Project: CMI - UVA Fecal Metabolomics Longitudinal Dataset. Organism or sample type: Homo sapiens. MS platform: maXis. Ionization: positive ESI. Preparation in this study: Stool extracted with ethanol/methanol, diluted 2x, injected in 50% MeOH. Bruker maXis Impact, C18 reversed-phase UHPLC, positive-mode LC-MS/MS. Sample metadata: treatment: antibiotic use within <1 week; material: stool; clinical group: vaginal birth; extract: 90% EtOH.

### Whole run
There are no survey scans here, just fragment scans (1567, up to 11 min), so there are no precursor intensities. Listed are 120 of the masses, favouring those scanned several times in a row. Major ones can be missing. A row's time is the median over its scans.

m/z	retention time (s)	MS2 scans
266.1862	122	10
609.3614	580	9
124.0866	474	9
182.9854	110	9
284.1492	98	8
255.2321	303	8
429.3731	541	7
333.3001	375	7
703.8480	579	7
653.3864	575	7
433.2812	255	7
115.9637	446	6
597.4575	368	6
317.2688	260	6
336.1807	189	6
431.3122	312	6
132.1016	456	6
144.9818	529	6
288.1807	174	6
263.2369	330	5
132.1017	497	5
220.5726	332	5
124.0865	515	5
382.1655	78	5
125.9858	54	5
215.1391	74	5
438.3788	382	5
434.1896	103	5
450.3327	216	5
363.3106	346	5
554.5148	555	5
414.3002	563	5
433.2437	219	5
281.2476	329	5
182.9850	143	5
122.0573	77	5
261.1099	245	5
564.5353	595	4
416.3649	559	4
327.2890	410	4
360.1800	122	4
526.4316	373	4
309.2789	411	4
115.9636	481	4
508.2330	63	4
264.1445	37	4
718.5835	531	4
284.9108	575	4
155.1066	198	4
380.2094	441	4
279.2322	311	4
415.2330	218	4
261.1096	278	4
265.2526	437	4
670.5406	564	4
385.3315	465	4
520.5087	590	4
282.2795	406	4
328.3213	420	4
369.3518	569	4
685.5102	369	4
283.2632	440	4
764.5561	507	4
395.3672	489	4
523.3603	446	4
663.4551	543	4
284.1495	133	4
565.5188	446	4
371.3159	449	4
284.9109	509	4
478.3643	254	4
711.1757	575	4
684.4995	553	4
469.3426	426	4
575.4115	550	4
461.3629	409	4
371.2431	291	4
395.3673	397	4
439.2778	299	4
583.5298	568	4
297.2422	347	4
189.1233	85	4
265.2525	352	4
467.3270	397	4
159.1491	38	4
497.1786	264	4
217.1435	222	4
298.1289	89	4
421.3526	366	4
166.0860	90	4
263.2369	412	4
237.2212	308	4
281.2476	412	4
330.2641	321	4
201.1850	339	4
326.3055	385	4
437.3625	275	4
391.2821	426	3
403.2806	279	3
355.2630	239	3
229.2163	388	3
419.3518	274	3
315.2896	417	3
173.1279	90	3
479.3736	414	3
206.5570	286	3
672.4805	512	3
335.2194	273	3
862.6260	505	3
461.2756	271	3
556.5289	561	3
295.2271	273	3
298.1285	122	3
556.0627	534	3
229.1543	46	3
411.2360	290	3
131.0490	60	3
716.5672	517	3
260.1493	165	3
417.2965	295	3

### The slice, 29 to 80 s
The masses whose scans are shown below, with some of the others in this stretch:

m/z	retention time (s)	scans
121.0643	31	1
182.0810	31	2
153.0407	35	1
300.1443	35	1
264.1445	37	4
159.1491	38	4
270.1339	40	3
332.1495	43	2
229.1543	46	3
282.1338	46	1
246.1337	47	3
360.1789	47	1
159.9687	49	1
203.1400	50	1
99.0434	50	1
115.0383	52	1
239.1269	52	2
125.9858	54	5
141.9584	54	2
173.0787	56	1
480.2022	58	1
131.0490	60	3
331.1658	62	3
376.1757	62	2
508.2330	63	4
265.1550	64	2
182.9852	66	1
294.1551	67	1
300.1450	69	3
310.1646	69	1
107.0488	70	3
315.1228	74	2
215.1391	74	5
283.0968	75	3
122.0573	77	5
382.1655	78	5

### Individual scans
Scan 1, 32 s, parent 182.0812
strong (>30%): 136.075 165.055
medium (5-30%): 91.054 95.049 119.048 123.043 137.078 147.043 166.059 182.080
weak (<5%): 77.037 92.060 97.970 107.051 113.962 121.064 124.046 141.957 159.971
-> The ion is C9H12NO3+. Confidence 1.00. Likely class: Carboxylic acids and derivatives.

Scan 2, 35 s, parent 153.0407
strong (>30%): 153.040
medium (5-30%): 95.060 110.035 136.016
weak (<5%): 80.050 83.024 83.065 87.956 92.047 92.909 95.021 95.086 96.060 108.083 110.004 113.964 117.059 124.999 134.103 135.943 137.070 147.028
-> Mass differences fit HNCO to 110.035. Likely formula C5H4N4O2 ([M+H]+, ion C5H5N4O2+).

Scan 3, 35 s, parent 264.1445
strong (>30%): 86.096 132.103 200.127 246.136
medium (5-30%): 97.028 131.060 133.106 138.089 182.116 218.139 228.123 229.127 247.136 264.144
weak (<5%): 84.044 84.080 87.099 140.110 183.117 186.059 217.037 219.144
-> Likely formula C11H21NO6 ([M+H]+, ion C11H22NO6+). Confidence 0.95. Likely class: Carboxylic acids and derivatives.
Possible structures for C11H21NO6 [M+H]+ (probability):
CC(C)CC(NCC(=O)C(O)C(O)CO)C(=O)O (8%)
CC(C)CC(NC1OC(CO)C(O)C1O)C(=O)O (in silico) (3%)
CC(C)CC(NC(=O)CC(O)C(O)CO)C(=O)O (in silico) (3%)
something else (86%)

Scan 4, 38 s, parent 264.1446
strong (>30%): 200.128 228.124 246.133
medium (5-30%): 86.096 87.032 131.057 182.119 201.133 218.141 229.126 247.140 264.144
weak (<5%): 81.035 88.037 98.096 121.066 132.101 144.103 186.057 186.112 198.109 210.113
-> Likely formula C11H21NO6 ([M+H]+, ion C11H22NO6+). Confidence 0.97. Likely class: Carboxylic acids and derivatives.
Possible structures for C11H21NO6 [M+H]+ (probability):
CC(C)CC(NCC(=O)C(O)C(O)CO)C(=O)O (19%)
CC(C)CC(NCC1(O)OCC(O)C1O)C(=O)O (in silico) (11%)
CCC(C)C(NCC(=O)C(O)C(O)CO)C(=O)O (4%)
something else (66%)

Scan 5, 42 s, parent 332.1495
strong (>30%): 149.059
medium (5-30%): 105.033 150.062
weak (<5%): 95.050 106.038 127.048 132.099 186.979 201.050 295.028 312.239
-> C18H18O5, seen as [M+NH4]+; assigned to Diethylene glycol dibenzoate, O=C(OCCOCCOC(=O)c1ccccc1)c1ccccc1. Confidence 0.97. Likely class: Benzene and substituted derivatives.
Possible structures for C18H18O5 [M+NH4]+ (probability):
Diethylene glycol dibenzoate, O=C(OCCOCCOC(=O)c1ccccc1)c1ccccc1 (97%)
something else (3%)

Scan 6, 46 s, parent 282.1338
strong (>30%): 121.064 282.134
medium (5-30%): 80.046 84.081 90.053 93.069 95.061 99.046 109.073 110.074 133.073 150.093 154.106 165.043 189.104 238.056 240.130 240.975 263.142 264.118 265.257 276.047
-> Tentative composition C14H20NO5+. Confidence 0.80.

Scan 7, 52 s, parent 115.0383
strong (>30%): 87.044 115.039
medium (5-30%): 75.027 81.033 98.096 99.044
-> Mass differences fit CO to 87.044. By mass alone: 99.044 C5H7O2+, 87.044 C4H7O2+.

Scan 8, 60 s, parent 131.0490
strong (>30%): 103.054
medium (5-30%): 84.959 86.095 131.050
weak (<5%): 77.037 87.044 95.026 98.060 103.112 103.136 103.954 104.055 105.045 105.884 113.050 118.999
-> Mass differences fit CO to 103.054. By mass alone: 103.054 C8H7+.

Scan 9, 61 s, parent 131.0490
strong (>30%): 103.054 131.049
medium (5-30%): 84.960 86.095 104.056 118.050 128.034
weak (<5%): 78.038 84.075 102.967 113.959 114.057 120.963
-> Mass differences fit CO to 103.054. By mass alone: 103.054 C8H7+.

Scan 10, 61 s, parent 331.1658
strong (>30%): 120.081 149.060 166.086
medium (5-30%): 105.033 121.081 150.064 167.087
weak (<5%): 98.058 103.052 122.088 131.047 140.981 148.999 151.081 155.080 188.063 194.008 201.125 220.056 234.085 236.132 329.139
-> The ion is C18H23N2O4+. Confidence 1.00. Likely class: Carboxylic acids and derivatives.

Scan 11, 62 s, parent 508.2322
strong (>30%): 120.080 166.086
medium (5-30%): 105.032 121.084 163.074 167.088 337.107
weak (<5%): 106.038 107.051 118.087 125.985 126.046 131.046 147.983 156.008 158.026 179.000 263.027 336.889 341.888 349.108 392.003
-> By mass alone: 166.086 C9H12NO2+, 120.080 C8H10N+.

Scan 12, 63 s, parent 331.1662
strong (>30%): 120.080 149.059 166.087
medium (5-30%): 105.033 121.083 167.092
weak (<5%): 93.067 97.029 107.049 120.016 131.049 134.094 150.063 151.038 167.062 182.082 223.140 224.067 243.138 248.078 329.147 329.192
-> The ion is C18H23N2O4+. Confidence 1.00. Likely class: Carboxylic acids and derivatives.

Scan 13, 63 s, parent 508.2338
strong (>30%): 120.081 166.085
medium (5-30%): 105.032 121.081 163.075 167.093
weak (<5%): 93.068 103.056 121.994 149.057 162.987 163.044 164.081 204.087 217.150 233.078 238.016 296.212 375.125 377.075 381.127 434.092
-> By mass alone: 167.093 C7H11N4O+, 120.081 C8H10N+.

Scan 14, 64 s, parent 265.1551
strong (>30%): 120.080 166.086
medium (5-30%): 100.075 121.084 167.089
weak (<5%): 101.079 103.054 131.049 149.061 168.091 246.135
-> [M+H]+ of C14H20N2O3; a weak lead is 2-(5-aminopentanoylamino)-3-phenylpropanoic acid, NCCCCC(=O)NC(Cc1ccccc1)C(=O)O or something close to it. Confidence 0.52. Likely class: Carboxylic acids and derivatives.
Possible structures for C14H20N2O3 [M+H]+ (probability):
2-(5-aminopentanoylamino)-3-phenylpropanoic acid, NCCCCC(=O)NC(Cc1ccccc1)C(=O)O (24%)
2-(4-aminopentanoylamino)-3-phenylpropanoic acid, CC(N)CCC(=O)NC(Cc1ccccc1)C(=O)O (11%)
2-[(4-amino-2-methylbutanoyl)amino]-3-phenylpropanoic acid, CC(CCN)C(=O)NC(Cc1ccccc1)C(=O)O (4%)
something else (61%)

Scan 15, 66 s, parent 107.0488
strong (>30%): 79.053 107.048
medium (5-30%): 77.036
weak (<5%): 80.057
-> Mass differences fit CO to 79.053. The ion is C7H7O+. This scan alone may not settle the call.

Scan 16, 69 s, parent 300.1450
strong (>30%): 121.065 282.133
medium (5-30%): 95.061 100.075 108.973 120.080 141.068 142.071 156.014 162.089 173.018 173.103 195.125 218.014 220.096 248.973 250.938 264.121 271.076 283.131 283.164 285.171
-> Likely formula C14H21NO6 ([M+H]+, ion C14H22NO6+). This scan alone may not settle the call. Confidence 0.78.
Possible structures for C14H21NO6 [M+H]+ (probability):
O=CC(NCCc1ccccc1O)C(O)C(O)C(O)CO (13%)
something else (87%)

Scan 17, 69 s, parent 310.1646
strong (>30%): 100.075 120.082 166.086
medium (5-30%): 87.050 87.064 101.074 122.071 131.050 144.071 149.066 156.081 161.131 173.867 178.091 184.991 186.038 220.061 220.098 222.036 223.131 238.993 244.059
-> Tentative composition C16H24NO5+. Confidence 0.55.

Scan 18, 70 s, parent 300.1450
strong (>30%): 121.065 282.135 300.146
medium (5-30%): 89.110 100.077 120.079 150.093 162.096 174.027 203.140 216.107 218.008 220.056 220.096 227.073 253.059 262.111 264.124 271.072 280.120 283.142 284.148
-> Mass differences fit H2O to 282.135. The ion is C14H22NO6+. This scan alone may not settle the call.

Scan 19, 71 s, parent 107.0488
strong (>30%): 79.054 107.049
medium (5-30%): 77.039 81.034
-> The ion is C7H7O+. Confidence 1.00.

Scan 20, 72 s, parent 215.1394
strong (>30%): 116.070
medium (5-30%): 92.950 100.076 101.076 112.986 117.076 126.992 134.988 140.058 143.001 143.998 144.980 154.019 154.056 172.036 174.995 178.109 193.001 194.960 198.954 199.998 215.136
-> Likely formula C10H18N2O3 ([M+H]+, ion C10H19N2O3+). This scan alone may not settle the call. Confidence 0.75.

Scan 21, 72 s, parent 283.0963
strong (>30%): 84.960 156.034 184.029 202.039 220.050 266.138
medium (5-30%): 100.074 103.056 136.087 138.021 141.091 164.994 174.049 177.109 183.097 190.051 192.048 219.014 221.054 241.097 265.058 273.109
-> Probably not a sample metabolite as such: calcium adduct ion, CaC11H19N2O4+. This scan alone may not settle the call. Confidence 0.77.

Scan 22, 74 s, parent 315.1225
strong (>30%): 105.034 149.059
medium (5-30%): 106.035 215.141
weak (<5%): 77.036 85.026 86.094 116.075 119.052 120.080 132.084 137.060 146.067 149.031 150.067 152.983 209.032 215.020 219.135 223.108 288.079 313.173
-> [M+H]+ of C18H18O5; best candidate, uncertain: Diethylene glycol dibenzoate, O=C(OCCOCCOC(=O)c1ccccc1)c1ccccc1. Another ion of the same compound would help confirm this. Confidence 0.55.

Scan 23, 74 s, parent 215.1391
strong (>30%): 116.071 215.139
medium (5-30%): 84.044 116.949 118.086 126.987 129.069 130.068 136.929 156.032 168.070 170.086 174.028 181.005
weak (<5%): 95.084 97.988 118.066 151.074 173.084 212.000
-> Likely formula C10H18N2O3 ([M+H]+, ion C10H19N2O3+). This scan alone may not settle the call. Confidence 0.75.

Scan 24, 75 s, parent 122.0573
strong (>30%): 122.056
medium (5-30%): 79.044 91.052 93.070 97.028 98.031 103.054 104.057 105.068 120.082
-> Unknown.

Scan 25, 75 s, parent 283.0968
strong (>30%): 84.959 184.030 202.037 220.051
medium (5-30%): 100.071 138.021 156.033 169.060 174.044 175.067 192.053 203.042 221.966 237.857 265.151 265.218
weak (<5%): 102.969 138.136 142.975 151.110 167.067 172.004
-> Probably not a sample metabolite as such: calcium adduct ion, CaC11H19N2O4+. Confidence 0.78.

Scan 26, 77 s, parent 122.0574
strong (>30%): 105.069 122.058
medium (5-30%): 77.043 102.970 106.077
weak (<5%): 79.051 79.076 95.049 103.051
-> Tentative composition C5H9NNaO+. Another ion of the same compound would help confirm this. Much of the strong signal is not assigned to this ion.

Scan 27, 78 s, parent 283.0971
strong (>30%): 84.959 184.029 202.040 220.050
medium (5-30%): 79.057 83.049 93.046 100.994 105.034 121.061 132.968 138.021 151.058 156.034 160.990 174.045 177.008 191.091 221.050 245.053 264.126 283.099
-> Probably not a sample metabolite as such: calcium adduct ion, CaC11H19N2O4+. This scan alone may not settle the call. Confidence 0.77.

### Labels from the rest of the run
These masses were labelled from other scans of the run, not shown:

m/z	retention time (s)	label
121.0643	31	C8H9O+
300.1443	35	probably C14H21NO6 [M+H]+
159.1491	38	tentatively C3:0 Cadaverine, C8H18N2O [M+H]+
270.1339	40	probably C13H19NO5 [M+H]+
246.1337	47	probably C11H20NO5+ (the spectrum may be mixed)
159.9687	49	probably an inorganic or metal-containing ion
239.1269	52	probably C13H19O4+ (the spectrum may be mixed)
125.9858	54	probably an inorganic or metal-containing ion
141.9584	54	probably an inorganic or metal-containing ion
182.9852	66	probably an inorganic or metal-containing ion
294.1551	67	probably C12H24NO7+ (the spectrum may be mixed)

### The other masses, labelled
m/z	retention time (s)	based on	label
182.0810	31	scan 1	C9H12NO3+
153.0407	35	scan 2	probably C5H4N4O2 [M+H]+
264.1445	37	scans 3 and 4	probably C11H21NO6 [M+H]+
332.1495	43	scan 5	Diethylene glycol dibenzoate, C18H18O5 [M+NH4]+, usually a lab contaminant
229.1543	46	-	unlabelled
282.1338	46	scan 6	tentatively C14H20NO5+
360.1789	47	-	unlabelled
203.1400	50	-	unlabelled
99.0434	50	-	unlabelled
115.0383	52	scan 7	unlabelled
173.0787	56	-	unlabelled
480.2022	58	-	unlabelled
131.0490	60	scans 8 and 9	unlabelled
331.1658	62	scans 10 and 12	C18H23N2O4+
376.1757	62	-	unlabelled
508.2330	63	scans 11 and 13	unlabelled
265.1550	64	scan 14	tentatively 2-(5-aminopentanoylamino)-3-phenylpropanoic acid or an isomer, C14H20N2O3 [M+H]+
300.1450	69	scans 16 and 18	probably C14H21NO6 [M+H]+
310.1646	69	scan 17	tentatively C16H24NO5+
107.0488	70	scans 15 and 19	probably C7H7O+
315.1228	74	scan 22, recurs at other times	tentatively Diethylene glycol dibenzoate, C18H18O5 [M+H]+, usually a lab contaminant (perhaps background, or a peak's tail)
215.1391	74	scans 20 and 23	probably C10H18N2O3 [M+H]+
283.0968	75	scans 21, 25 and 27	probably a calcium adduct ion
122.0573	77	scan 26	tentatively C5H9NNaO+ (the spectrum may be mixed)
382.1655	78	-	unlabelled